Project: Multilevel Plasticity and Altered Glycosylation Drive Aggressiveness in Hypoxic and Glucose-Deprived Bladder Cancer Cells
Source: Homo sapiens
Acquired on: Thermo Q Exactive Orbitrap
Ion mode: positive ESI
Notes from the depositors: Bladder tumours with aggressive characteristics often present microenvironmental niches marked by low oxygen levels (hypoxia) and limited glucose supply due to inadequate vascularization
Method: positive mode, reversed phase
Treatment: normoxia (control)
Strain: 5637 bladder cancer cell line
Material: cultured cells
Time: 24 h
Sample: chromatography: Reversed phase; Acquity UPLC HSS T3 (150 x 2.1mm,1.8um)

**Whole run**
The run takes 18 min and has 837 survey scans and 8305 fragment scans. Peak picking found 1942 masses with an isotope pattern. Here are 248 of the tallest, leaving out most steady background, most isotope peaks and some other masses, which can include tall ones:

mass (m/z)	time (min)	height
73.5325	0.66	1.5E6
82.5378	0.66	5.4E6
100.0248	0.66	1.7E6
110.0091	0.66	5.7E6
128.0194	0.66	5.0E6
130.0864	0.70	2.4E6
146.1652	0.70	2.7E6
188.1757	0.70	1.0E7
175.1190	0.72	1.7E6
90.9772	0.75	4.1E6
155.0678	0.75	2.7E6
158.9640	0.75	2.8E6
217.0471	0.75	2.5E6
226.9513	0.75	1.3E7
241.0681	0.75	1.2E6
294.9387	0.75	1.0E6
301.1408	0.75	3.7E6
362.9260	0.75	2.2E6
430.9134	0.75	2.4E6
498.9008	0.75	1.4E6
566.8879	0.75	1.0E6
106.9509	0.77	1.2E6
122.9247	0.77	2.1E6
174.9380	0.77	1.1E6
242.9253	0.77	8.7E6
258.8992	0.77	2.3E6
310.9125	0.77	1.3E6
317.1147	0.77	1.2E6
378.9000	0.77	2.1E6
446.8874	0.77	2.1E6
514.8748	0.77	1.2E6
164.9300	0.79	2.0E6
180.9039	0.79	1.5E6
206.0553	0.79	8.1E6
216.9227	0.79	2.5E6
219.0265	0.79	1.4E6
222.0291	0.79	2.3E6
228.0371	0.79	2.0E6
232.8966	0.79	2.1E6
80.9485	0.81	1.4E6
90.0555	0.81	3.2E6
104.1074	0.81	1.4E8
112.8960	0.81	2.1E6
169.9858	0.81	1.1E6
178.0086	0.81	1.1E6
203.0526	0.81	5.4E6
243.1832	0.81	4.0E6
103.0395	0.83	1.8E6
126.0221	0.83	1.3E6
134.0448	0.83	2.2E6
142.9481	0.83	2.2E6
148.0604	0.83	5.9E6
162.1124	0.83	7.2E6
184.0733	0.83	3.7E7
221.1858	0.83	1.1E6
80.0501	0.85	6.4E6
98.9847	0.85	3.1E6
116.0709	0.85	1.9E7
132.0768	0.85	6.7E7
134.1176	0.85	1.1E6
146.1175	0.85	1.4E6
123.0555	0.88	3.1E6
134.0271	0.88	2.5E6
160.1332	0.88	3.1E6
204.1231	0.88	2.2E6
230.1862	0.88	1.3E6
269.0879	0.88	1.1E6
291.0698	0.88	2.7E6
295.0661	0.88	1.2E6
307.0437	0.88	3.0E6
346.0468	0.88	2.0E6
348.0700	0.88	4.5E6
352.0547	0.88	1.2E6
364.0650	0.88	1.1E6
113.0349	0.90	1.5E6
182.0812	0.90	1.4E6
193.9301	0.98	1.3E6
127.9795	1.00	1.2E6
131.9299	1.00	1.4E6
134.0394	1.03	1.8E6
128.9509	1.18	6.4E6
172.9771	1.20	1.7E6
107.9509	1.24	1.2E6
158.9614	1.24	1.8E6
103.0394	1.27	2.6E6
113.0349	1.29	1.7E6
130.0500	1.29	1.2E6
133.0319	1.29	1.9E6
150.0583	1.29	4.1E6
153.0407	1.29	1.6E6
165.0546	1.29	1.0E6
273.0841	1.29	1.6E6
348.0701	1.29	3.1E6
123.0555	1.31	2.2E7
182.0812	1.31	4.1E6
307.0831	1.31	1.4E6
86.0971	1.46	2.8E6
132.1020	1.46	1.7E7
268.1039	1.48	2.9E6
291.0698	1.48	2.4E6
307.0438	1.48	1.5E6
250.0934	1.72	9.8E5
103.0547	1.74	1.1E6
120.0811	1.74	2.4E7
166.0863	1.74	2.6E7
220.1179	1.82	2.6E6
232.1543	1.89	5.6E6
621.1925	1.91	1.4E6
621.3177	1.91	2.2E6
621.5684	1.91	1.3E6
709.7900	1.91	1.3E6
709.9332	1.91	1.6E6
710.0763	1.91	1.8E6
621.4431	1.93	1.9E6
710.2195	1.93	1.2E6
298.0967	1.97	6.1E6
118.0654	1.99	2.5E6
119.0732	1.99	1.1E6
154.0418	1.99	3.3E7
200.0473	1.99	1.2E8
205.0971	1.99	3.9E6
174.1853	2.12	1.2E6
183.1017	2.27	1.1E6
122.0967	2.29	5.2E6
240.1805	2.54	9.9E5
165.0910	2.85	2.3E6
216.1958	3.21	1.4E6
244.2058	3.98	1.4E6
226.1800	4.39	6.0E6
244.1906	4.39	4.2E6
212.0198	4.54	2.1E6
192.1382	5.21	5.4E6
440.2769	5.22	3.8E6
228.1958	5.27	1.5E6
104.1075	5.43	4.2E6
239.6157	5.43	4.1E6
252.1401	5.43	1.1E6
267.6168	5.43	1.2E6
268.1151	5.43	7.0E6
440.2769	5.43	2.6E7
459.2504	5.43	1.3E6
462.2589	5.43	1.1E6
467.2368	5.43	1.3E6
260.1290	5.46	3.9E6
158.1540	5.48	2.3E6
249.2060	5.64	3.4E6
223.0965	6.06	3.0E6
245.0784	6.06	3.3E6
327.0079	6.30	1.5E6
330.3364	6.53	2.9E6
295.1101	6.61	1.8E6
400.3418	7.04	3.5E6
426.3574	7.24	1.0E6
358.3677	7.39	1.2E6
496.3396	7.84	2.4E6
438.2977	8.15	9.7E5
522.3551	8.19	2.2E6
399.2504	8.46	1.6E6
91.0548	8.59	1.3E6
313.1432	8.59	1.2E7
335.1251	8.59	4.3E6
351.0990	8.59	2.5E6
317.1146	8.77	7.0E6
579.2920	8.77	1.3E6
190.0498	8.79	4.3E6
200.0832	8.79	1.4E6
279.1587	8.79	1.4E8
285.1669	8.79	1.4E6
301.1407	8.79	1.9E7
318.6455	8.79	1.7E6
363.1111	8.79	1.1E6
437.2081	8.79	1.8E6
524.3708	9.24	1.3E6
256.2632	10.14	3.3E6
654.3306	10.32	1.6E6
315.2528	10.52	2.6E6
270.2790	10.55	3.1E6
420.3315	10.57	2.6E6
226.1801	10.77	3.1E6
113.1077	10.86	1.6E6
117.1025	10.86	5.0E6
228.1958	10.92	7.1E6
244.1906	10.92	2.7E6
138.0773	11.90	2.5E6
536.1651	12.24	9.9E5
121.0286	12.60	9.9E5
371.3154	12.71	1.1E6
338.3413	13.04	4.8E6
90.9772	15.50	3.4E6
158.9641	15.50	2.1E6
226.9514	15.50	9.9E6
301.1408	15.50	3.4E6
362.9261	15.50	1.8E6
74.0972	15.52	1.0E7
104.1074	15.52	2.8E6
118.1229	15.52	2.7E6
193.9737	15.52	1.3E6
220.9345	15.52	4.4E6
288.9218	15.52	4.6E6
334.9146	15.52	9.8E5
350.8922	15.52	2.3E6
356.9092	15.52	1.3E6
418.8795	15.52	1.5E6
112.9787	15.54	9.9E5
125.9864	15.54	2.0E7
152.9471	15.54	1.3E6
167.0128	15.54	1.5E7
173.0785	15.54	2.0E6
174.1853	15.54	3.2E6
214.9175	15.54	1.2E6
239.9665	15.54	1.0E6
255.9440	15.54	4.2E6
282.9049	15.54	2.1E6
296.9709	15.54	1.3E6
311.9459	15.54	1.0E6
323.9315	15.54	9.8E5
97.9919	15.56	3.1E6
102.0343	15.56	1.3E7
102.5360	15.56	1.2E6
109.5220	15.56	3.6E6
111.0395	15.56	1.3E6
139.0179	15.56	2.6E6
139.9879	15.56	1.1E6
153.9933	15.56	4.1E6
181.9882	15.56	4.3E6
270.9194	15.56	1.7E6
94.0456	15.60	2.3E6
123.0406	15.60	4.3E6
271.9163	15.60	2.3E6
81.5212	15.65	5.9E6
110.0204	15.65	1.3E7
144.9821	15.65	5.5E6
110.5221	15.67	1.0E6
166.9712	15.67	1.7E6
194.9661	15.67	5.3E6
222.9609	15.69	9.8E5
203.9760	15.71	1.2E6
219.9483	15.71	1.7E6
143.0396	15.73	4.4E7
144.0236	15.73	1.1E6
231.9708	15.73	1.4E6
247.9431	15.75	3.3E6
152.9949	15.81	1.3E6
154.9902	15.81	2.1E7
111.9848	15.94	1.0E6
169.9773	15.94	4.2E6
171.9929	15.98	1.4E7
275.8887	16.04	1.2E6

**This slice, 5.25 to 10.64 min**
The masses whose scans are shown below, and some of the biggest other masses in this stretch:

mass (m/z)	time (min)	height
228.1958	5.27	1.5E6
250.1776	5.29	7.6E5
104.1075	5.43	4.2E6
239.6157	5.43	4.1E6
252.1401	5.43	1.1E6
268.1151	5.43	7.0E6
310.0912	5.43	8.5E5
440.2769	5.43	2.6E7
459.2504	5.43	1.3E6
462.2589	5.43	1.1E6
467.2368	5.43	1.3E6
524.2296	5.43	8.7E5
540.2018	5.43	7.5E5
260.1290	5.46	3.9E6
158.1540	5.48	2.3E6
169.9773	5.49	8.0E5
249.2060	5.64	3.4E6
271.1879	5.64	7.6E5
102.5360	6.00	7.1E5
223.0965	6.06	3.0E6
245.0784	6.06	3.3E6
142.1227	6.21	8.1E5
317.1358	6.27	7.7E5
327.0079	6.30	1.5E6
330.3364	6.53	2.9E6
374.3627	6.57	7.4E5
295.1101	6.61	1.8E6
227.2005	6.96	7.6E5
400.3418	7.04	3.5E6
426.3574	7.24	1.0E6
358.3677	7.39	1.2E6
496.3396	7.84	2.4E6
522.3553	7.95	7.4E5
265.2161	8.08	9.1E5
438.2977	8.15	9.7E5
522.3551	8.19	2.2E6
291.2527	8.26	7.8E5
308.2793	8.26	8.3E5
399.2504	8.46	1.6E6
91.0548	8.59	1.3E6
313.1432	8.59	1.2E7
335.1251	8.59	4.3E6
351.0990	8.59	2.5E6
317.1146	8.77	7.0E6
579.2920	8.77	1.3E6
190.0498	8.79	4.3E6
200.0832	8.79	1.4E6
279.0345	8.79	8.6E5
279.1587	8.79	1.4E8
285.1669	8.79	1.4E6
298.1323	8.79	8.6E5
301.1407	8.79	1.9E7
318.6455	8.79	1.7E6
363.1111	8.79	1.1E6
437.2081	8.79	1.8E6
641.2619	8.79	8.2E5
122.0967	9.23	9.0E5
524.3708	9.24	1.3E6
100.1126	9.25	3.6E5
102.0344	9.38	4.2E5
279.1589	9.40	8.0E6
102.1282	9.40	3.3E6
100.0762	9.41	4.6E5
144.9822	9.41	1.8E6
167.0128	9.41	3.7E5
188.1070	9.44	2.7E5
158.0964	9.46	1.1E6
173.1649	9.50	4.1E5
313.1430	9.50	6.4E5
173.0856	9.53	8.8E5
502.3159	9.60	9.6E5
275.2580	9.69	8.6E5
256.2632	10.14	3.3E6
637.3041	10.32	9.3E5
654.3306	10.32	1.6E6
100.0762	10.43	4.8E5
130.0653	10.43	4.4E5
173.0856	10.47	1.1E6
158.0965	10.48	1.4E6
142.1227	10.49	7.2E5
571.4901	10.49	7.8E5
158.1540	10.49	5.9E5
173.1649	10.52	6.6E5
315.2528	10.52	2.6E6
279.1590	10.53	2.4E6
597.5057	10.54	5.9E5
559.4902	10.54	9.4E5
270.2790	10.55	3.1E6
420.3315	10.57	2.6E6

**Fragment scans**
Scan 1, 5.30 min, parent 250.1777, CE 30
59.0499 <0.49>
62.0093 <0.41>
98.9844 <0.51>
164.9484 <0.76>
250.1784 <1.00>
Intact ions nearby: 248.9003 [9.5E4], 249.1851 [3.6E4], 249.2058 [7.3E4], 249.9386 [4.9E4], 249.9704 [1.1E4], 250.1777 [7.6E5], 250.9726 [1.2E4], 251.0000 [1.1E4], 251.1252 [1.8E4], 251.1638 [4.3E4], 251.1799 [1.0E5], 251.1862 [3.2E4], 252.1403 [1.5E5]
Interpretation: The ion is C13H25NNaO2+. Another ion of the same compound would help confirm this.

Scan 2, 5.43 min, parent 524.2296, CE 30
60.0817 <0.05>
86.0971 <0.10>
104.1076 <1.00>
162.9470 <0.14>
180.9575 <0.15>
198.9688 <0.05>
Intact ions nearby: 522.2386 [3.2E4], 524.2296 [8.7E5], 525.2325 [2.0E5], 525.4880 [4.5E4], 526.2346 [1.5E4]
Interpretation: By mass alone: 104.1076 C5H14NO+, 86.0971 C5H12N+, 60.0817 C3H10N+. Possible markers: 104.1076 (choline). Formula: undetermined. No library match.

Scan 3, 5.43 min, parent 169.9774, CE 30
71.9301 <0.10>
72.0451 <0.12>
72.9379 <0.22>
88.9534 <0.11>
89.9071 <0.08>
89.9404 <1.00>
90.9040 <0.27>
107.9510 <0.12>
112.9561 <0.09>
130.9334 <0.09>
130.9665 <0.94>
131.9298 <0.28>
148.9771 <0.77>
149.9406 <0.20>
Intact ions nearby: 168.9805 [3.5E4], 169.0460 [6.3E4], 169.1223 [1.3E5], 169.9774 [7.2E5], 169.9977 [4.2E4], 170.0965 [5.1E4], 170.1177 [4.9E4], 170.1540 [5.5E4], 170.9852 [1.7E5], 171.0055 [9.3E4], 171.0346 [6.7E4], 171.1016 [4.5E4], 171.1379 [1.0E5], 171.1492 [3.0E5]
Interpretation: Reads as inorganic or metal-containing ion.

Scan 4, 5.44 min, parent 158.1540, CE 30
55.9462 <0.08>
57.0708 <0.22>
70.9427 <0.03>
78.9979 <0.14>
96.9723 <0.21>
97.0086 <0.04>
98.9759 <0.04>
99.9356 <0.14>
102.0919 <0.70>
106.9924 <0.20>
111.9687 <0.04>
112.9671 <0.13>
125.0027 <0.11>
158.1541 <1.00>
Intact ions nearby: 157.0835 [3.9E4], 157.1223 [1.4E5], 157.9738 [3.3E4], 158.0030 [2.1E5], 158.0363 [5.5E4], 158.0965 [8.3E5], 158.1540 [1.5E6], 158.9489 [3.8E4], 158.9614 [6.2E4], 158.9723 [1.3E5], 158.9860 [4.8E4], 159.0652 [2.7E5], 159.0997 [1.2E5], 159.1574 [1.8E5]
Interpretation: Best ion formula, uncertain: C9H20NO+.

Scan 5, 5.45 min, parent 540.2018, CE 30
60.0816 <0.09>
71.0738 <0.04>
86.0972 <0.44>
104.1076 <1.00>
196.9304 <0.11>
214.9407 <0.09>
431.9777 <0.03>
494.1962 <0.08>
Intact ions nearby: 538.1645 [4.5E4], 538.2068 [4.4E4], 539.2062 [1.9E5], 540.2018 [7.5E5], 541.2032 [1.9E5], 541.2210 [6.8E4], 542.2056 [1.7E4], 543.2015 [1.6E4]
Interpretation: By mass alone: 104.1076 C5H14NO+, 86.0972 C5H12N+, 60.0816 C3H10N+. Possible markers: 104.1076 (choline), 86.0972 (leucine or isoleucine immonium). Formula: undetermined. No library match.

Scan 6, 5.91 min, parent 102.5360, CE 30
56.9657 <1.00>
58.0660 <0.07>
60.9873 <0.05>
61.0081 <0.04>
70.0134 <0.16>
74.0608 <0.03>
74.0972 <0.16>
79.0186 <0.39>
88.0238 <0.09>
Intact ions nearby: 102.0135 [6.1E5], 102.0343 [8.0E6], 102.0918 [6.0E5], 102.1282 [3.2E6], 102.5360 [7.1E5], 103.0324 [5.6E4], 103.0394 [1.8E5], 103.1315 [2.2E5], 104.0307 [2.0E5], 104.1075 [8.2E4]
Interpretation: Formula: undetermined. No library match. The spectrum may be mixed.

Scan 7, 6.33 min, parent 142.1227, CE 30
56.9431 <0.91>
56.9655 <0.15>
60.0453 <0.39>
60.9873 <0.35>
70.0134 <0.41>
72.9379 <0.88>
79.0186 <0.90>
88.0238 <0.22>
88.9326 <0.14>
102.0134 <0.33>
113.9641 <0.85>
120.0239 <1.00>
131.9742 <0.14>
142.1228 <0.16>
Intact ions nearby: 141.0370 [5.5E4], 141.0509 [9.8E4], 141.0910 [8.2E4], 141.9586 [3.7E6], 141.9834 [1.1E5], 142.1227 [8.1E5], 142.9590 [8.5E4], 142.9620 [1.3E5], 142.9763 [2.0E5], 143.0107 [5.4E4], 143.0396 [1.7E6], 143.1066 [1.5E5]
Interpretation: Best ion formula, uncertain: C8H16NO+. Much of the strong signal is not assigned to this ion. The spectrum may be mixed.

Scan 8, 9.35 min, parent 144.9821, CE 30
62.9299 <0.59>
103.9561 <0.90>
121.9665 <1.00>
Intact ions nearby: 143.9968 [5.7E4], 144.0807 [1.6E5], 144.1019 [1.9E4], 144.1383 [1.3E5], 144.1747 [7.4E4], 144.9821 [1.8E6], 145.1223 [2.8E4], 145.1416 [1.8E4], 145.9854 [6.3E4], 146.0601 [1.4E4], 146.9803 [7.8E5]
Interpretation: Reads as inorganic or metal-containing ion.

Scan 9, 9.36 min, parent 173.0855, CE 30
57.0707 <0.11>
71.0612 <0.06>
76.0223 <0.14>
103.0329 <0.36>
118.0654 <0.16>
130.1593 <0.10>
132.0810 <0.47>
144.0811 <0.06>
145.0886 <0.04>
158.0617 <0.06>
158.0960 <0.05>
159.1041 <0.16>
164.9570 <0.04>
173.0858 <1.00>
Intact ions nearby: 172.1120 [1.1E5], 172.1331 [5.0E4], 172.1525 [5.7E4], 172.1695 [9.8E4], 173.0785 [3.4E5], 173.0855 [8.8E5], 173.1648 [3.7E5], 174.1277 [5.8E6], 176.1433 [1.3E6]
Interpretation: Best ion formula, uncertain: C6H13N4S+.

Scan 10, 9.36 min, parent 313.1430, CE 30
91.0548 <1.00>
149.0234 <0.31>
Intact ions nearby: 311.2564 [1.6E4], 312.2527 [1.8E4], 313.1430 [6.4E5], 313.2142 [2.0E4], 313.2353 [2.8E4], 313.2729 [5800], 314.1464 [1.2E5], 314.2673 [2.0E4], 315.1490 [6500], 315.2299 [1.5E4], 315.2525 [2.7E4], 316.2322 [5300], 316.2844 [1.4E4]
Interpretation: [M+H]+ of C19H20O4; a weak lead is Benzyl butyl phthalate, CCCCOC(=O)c1ccccc1C(=O)OCc1ccccc1 or something close to it. Likely class: Benzene and substituted derivatives.
Peak formulas, by exact mass:
  91.0548 = C7H7+
  149.0234 = C8H5O3+

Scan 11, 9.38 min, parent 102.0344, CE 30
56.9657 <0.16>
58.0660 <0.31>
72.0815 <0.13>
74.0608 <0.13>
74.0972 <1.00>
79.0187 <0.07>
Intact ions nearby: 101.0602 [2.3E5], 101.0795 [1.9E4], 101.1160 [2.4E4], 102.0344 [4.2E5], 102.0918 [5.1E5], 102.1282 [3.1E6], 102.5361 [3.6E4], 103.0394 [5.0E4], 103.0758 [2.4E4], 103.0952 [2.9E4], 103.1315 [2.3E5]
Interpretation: Formula: undetermined. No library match. The spectrum may be mixed.

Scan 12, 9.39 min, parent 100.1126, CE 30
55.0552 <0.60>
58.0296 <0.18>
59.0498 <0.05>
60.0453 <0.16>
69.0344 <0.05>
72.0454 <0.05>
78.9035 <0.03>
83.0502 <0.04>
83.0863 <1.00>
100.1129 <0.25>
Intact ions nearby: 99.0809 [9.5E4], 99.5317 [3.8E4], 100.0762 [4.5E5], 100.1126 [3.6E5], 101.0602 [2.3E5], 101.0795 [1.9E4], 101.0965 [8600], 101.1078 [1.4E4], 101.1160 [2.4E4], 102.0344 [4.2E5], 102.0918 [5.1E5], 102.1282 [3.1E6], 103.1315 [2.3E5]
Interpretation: The ion is C6H14N+. This scan alone may not settle the call. The spectrum may be mixed.
Peak formulas, by exact mass:
  55.0552 = C4H7+ (C2H7N lost)
  83.0863 = C6H11+ (NH3 lost)
  100.1129 = precursor

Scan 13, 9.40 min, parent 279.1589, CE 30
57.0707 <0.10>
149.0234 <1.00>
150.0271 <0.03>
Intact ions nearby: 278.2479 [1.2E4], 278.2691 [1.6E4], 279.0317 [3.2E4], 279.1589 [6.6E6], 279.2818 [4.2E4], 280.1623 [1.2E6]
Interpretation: [M+H]+ of C16H22O4; a weak lead is Dibutyl phthalate, CCCCOC(=O)c1ccccc1C(=O)OCCCC or something close to it. Likely class: Benzene and substituted derivatives.
Peak formulas, by exact mass:
  57.0707 = C4H9+
  149.0234 = C8H5O3+

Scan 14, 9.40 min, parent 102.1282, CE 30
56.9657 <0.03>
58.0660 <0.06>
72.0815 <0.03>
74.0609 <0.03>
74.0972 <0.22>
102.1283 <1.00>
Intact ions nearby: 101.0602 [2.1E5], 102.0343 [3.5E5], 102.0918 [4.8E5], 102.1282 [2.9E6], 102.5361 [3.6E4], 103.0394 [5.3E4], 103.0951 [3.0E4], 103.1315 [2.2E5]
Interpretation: [M+H]+ of C6H15N, probably Triethylamine, CCN(CC)CC. Likely class: Organonitrogen compounds.
Structure candidates for C6H15N [M+H]+, most likely first:
  0.76 Triethylamine, CCN(CC)CC
  0.24 none of these
Peak formulas, by exact mass:
  58.0660 = C3H8N+ (C3H8 lost)
  72.0815 = C4H10N+ (C2H6 lost)
  74.0972 = C4H12N+ (C2H4 lost)
  102.1283 = precursor

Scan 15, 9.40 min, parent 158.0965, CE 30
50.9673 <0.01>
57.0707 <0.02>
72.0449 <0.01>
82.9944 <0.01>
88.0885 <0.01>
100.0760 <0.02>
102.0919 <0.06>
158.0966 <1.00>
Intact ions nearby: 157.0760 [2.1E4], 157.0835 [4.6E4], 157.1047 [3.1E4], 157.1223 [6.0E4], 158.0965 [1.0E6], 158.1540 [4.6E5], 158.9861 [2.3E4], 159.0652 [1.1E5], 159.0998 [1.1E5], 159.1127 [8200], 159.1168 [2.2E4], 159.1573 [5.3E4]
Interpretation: Best ion formula, uncertain: C11H12N+. This scan alone may not settle the call.

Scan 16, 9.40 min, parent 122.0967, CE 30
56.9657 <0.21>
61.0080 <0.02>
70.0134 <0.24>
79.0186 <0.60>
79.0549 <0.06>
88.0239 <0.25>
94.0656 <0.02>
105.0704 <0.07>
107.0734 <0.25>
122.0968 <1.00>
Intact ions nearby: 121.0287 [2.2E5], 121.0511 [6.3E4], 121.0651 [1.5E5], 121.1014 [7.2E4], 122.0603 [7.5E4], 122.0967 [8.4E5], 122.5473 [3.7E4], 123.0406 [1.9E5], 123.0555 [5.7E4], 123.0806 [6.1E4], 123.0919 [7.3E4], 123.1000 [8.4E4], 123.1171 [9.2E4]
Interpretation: C8H12N+; most likely C8H11N as [M+H]+. No structure assigned. Much of the strong signal is not assigned to this ion.

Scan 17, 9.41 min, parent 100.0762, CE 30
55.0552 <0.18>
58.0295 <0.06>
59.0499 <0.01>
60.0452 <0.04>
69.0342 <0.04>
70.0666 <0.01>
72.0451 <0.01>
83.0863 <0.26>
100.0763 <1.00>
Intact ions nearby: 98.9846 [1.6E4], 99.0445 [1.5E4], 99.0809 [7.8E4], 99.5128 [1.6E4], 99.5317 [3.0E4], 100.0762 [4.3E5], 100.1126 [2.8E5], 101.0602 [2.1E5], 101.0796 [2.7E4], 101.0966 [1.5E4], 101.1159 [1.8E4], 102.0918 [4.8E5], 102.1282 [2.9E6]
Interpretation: Best ion formula, uncertain: C5H10NO+.
Structure candidates for C5H9NO [M+H]+, most likely first:
  0.10 alpha-Valerolactam, CCCC1NC1=O
  0.90 none of these
Peak formulas, by exact mass:
  55.0552 = C4H7+ (CH3NO lost)
  58.0295 = C2H4NO+ (C3H6 lost)
  60.0452 = C2H6NO+ (C3H4 lost)
  69.0342 = C4H5O+ (CH5N lost)
  100.0763 = precursor

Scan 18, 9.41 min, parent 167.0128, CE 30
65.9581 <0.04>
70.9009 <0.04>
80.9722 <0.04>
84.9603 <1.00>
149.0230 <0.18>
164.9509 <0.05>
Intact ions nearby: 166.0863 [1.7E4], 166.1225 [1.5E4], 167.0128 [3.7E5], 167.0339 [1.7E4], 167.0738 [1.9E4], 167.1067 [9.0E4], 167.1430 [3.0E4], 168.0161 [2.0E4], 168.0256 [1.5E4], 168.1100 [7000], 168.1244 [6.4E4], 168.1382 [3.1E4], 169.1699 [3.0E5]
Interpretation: Reads as inorganic or metal-containing ion.

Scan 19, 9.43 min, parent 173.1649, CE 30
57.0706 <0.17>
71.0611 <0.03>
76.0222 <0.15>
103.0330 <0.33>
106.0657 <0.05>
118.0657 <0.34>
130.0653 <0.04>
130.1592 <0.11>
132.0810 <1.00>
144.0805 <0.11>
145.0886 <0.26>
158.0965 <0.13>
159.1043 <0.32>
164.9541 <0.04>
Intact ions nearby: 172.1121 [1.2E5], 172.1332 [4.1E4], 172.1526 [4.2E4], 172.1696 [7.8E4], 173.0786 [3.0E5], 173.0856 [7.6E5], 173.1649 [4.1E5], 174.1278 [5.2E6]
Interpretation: Best ion formula, uncertain: C9H21N2O+. The call may need more than this one scan. Much of the strong signal is not assigned to this ion. The spectrum may be mixed.

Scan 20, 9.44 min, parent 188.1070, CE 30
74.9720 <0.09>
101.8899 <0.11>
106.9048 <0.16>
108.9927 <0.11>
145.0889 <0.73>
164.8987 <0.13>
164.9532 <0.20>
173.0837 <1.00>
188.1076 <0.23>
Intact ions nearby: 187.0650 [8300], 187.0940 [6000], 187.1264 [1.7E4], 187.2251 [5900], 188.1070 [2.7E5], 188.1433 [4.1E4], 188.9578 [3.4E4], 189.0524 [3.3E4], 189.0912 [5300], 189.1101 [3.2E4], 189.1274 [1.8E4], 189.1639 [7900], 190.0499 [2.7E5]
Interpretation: The ion is C12H14NO+. This scan alone may not settle the call.
Peak formulas, by exact mass:
  145.0889 = C10H11N+•
  173.0837 = C11H11NO+•
  188.1076 = precursor

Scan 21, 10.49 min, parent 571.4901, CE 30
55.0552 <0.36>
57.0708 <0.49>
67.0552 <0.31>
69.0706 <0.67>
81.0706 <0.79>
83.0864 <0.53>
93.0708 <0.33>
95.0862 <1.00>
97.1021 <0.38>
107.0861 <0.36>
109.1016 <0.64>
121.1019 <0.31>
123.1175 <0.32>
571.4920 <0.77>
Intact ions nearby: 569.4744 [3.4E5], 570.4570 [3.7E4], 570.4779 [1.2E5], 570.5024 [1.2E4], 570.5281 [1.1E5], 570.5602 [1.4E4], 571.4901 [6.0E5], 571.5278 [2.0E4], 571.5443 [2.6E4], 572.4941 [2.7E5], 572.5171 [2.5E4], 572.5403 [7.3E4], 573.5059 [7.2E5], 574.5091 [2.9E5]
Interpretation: By mass alone: 123.1175 C9H15+, 121.1019 C9H13+, 109.1016 C8H13+, 107.0861 C8H11+, 97.1021 C7H13+, 95.0862 C7H11+, 93.0708 C7H9+, 83.0864 C6H11+, 81.0706 C6H9+, 69.0706 C5H9+, 67.0552 C5H7+, 57.0708 C4H9+. Formula: undetermined. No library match.

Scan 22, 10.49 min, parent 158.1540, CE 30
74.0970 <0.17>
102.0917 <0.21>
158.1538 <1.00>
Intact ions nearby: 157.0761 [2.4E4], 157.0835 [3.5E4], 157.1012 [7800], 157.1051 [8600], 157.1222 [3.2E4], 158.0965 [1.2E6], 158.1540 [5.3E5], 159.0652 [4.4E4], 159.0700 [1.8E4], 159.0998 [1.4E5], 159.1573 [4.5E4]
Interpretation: C9H20NO+; most likely C9H19NO as [M+H]+. No structure assigned. This scan alone may not settle the call. The spectrum may be mixed.
Structure candidates for C9H19NO [M+H]+, most likely first:
  0.07 N,N-dibutylformamide, CCCCN(C=O)CCCC
  0.03 N-(2-methylpropyl)pentanamide, CCCCC(=O)NCC(C)C
  0.90 none of these
Peak formulas, by exact mass:
  74.0970 = C4H12N+ (C5H8O lost)
  102.0917 = C5H12NO+ (C4H8 lost)
  158.1538 = precursor

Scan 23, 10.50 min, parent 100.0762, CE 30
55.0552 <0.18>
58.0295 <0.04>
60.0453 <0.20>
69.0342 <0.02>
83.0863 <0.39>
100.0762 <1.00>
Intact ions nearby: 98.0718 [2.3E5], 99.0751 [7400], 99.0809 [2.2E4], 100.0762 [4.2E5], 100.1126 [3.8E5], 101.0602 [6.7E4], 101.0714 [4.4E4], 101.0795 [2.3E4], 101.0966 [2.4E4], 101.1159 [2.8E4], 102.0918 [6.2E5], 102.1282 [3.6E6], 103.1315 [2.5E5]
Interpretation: Best ion formula, uncertain: C5H10NO+.
Structure candidates for C5H9NO [M+H]+, most likely first:
  0.10 alpha-Valerolactam, CCCC1NC1=O
  0.90 none of these
Peak formulas, by exact mass:
  55.0552 = C4H7+ (CH3NO lost)
  58.0295 = C2H4NO+ (C3H6 lost)
  60.0453 = C2H6NO+ (C3H4 lost)
  69.0342 = C4H5O+ (CH5N lost)
  100.0762 = precursor

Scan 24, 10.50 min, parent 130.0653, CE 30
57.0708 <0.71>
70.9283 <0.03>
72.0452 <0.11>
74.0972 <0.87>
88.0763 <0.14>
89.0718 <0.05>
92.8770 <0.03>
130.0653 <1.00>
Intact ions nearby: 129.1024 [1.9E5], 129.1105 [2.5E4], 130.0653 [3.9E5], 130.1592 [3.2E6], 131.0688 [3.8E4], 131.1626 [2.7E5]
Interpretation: Formula: undetermined. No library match. The spectrum may be mixed.

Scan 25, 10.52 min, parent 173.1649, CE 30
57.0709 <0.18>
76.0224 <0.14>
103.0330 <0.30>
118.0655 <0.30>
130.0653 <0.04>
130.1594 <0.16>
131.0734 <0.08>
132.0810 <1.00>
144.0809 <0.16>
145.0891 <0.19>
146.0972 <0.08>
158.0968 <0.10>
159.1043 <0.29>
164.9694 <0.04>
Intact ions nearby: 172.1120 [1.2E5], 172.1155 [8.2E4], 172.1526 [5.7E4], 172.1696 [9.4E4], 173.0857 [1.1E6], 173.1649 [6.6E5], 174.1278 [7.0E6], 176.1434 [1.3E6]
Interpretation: Best ion formula, uncertain: C9H21N2O+. The call may need more than this one scan. Much of the strong signal is not assigned to this ion. The spectrum may be mixed.

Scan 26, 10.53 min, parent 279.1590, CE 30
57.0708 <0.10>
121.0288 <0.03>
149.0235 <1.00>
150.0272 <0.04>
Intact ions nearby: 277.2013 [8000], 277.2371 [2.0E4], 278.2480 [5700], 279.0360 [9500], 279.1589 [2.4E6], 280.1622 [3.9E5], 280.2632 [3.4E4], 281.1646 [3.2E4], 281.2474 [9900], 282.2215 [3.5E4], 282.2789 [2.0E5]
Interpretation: [M+H]+ of C16H22O4; a weak lead is Dibutyl phthalate, CCCCOC(=O)c1ccccc1C(=O)OCCCC or something close to it. Likely class: Benzene and substituted derivatives.
Peak formulas, by exact mass:
  57.0708 = C4H9+
  149.0235 = C8H5O3+

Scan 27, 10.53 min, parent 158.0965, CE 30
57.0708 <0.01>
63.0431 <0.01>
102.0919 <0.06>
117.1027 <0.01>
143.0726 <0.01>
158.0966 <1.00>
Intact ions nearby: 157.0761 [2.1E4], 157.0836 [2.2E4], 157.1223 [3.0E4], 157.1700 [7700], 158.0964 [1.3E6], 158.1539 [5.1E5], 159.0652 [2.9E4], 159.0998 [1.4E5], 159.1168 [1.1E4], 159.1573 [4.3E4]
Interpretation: Best ion formula, uncertain: C11H12N+. Possibly formed in the source.

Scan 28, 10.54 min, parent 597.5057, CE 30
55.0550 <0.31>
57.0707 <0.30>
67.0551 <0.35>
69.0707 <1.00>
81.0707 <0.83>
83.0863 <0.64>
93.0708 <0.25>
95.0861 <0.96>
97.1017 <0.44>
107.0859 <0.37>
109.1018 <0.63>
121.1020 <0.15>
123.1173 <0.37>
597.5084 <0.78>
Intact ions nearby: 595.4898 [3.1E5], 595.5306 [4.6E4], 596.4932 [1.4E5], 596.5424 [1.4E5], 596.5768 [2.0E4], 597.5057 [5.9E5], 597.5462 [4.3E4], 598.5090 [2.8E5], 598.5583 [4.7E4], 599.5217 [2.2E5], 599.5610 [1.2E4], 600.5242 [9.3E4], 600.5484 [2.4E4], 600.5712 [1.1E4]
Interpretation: By mass alone: 123.1173 C9H15+, 121.1020 C9H13+, 109.1018 C8H13+, 107.0859 C8H11+, 97.1017 C7H13+, 95.0861 C7H11+, 93.0708 C7H9+, 83.0863 C6H11+, 81.0707 C6H9+, 69.0707 C5H9+, 67.0551 C5H7+, 57.0707 C4H9+, 55.0550 C4H7+. Formula: undetermined. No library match.

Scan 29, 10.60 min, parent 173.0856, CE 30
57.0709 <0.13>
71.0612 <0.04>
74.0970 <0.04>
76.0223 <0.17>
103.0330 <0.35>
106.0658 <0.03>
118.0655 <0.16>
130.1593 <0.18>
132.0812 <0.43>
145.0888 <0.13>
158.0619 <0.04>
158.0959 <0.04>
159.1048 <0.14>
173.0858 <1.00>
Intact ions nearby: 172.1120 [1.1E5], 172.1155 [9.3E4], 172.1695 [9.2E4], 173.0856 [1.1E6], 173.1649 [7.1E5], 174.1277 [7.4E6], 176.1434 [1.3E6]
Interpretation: Best ion formula, uncertain: C6H13N4S+.

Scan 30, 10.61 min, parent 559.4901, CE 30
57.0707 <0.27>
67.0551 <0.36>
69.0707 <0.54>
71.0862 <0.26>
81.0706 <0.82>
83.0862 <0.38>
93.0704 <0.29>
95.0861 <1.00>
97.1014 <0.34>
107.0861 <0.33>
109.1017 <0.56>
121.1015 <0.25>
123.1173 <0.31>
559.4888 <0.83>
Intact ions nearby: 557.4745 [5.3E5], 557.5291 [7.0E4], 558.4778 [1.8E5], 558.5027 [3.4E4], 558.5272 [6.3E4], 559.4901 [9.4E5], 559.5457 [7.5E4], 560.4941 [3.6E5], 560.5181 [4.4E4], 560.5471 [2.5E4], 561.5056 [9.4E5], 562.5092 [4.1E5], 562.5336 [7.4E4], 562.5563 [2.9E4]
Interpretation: By mass alone: 123.1173 C9H15+, 121.1015 C9H13+, 109.1017 C8H13+, 107.0861 C8H11+, 97.1014 C7H13+, 95.0861 C7H11+, 93.0704 C7H9+, 83.0862 C6H11+, 81.0706 C6H9+, 71.0862 C5H11+, 69.0707 C5H9+, 67.0551 C5H7+, 57.0707 C4H9+. Formula: undetermined. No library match.

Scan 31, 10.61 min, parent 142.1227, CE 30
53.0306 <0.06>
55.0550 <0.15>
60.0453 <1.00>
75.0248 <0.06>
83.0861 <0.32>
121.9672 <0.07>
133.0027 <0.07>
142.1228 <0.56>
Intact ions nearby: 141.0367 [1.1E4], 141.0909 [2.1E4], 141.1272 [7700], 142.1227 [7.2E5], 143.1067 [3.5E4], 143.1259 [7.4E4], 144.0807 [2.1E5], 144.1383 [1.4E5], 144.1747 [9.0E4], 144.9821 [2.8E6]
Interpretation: C8H16NO+; most likely C8H15NO as [M+H]+. No structure assigned.
Structure candidates for C8H15NO [M+H]+, most likely first:
  0.47 N-Cyclohexylacetamide, CC(=O)NC1CCCCC1
  0.53 none of these
Peak formulas, by exact mass:
  55.0550 = C4H7+ (C4H9NO lost)
  60.0453 = C2H6NO+ (C6H10 lost)
  83.0861 = C6H11+ (C2H5NO lost)
  142.1228 = precursor

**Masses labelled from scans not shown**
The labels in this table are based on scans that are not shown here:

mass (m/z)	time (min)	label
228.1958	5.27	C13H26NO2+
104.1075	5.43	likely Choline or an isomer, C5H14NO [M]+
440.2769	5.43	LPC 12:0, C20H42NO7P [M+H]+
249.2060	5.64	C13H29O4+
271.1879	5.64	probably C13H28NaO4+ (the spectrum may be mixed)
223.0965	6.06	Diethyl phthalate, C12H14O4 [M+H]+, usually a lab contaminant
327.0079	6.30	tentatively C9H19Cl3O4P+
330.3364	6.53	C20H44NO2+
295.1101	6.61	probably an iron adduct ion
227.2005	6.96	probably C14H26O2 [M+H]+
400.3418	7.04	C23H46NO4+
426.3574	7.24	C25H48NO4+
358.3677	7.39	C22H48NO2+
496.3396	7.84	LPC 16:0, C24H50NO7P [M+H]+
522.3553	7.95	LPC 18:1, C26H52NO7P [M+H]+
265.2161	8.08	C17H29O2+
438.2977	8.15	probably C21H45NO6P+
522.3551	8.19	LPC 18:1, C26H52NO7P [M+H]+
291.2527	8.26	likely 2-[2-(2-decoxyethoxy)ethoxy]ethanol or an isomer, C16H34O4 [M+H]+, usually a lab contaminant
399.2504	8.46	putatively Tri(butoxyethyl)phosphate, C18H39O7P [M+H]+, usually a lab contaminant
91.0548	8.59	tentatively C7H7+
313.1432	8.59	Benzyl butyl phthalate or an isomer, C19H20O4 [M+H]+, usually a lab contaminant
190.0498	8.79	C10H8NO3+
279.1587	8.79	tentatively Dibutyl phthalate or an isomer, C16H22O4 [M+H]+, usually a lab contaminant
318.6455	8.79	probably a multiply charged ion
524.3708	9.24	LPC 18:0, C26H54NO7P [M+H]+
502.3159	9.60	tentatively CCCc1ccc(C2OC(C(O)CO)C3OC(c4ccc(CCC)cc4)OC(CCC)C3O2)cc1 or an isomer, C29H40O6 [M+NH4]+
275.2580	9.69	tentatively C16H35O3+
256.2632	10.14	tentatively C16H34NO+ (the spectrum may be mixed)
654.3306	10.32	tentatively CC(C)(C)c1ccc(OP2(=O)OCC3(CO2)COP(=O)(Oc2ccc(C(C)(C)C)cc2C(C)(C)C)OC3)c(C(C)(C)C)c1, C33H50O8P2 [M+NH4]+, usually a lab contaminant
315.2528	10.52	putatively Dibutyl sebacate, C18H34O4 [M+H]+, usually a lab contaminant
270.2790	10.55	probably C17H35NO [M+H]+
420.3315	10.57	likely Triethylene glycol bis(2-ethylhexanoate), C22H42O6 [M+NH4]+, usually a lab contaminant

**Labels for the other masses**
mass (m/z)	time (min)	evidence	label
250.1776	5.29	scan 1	probably C13H25NNaO2+
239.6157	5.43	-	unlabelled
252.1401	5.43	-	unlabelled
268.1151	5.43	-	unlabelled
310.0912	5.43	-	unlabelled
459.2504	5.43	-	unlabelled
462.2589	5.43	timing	probably [M+Na]+ of the molecule that gives 440.2769 (LPC 12:0)
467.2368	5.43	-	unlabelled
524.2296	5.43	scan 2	unlabelled
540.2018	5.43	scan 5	unlabelled
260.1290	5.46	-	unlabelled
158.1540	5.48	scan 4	tentatively C9H20NO+
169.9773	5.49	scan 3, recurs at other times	probably an inorganic or metal-containing ion (perhaps background, or a peak's tail)
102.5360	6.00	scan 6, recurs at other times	unlabelled (perhaps background, or a peak's tail)
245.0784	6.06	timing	probably [M+Na]+ of the molecule that gives 223.0965 (Diethyl phthalate), usually a lab contaminant
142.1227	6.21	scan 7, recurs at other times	tentatively C8H16NO+ (the spectrum may be mixed) (perhaps background, or a peak's tail)
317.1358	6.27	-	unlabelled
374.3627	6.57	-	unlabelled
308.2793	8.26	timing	probably [M+NH4]+ of the molecule that gives 291.2527 (likely 2-[2-(2-decoxyethoxy)ethoxy]ethanol or an isomer), usually a lab contaminant
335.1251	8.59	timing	probably [M+Na]+ of the molecule that gives 313.1432 (Benzyl butyl phthalate or an isomer), usually a lab contaminant
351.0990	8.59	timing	probably [M+K]+ of the molecule that gives 313.1432 (Benzyl butyl phthalate or an isomer), usually a lab contaminant
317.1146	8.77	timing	probably [M+K]+ of the molecule that gives 279.1587 (tentatively Dibutyl phthalate or an isomer), usually a lab contaminant
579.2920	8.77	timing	probably [2M+Na]+ of the molecule that gives 279.1587 (tentatively Dibutyl phthalate or an isomer), usually a lab contaminant
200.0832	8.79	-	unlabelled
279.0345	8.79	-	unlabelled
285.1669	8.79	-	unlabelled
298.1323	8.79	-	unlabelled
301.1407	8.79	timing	probably [M+Na]+ of the molecule that gives 279.1587 (tentatively Dibutyl phthalate or an isomer), usually a lab contaminant
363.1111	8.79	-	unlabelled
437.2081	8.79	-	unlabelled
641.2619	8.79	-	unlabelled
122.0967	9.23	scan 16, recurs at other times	probably C8H11N [M+H]+ (the spectrum may be mixed) (perhaps background, or a peak's tail)
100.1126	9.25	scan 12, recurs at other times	probably C6H14N+ (the spectrum may be mixed) (perhaps background, or a peak's tail)
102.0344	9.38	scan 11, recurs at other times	unlabelled (perhaps background, or a peak's tail)
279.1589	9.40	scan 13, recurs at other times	tentatively Dibutyl phthalate or an isomer, C16H22O4 [M+H]+, usually a lab contaminant (perhaps background, or a peak's tail)
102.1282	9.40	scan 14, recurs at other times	likely Triethylamine, C6H15N [M+H]+, usually a lab contaminant (perhaps background, or a peak's tail)
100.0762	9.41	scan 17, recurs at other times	tentatively C5H10NO+ (perhaps background, or a peak's tail)
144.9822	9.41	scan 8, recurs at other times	probably an inorganic or metal-containing ion (perhaps background, or a peak's tail)
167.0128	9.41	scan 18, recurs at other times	probably an inorganic or metal-containing ion (perhaps background, or a peak's tail)
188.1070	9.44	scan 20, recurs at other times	probably C12H14NO+ (perhaps background, or a peak's tail)
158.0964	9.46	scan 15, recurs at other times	tentatively C11H12N+ (perhaps background, or a peak's tail)
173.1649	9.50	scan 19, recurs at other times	tentatively C9H21N2O+ (the spectrum may be mixed) (perhaps background, or a peak's tail)
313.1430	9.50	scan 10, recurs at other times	tentatively Benzyl butyl phthalate or an isomer, C19H20O4 [M+H]+, usually a lab contaminant (perhaps background, or a peak's tail)
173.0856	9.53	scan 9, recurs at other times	tentatively C6H13N4S+ (perhaps background, or a peak's tail)
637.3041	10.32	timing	probably [M+H]+ of the molecule that gives 654.3306 (C33H50O8P2), usually a lab contaminant
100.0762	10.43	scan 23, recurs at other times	tentatively C5H10NO+ (perhaps background, or a peak's tail)
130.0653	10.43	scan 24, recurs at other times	unlabelled (perhaps background, or a peak's tail)
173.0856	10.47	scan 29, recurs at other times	tentatively C6H13N4S+ (perhaps background, or a peak's tail)
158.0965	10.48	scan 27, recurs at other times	tentatively C11H12N+ (perhaps background, or a peak's tail)
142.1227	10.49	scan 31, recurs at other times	probably C8H15NO [M+H]+ (perhaps background, or a peak's tail)
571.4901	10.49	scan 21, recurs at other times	unlabelled (perhaps background, or a peak's tail)
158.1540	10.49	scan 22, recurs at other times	probably C9H19NO [M+H]+ (the spectrum may be mixed) (perhaps background, or a peak's tail)
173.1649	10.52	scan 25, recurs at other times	tentatively C9H21N2O+ (the spectrum may be mixed) (perhaps background, or a peak's tail)
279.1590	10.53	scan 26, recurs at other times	tentatively Dibutyl phthalate or an isomer, C16H22O4 [M+H]+, usually a lab contaminant (perhaps background, or a peak's tail)
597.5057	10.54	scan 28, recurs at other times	unlabelled (perhaps background, or a peak's tail)
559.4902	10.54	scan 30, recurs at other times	unlabelled (perhaps background, or a peak's tail)

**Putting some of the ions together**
- At 5.43 min, 2 masses probably come from one molecule, LPC 12:0 (C20H42NO7P): 440.2769 [M+H]+ and 462.2589 [M+Na]+.
- At 6.06 min, 2 masses probably come from one molecule, Diethyl phthalate (C12H14O4), usually a lab contaminant: 223.0965 [M+H]+ and 245.0784 [M+Na]+.
- At 8.26 min, 2 masses probably come from one molecule, likely 2-[2-(2-decoxyethoxy)ethoxy]ethanol or an isomer (C16H34O4), usually a lab contaminant: 291.2527 [M+H]+ and 308.2793 [M+NH4]+.
- At 8.59 min, 3 masses probably come from one molecule, Benzyl butyl phthalate or an isomer (C19H20O4), usually a lab contaminant: 313.1432 [M+H]+, 335.1251 [M+Na]+ and 351.0990 [M+K]+.
- At 8.79 min, 4 masses probably come from one molecule, tentatively Dibutyl phthalate or an isomer (C16H22O4), usually a lab contaminant: 279.1587 [M+H]+, 301.1407 [M+Na]+, 317.1146 [M+K]+ and 579.2920 [2M+Na]+.
- At 10.32 min, 2 masses probably come from one molecule, tentatively CC(C)(C)c1ccc(OP2(=O)OCC3(CO2)COP(=O)(Oc2ccc(C(C)(C)C)cc2C(C)(C)C)OC3)c(C(C)(C)C)c1 (C33H50O8P2), usually a lab contaminant: 654.3306 [M+NH4]+ and 637.3041 [M+H]+.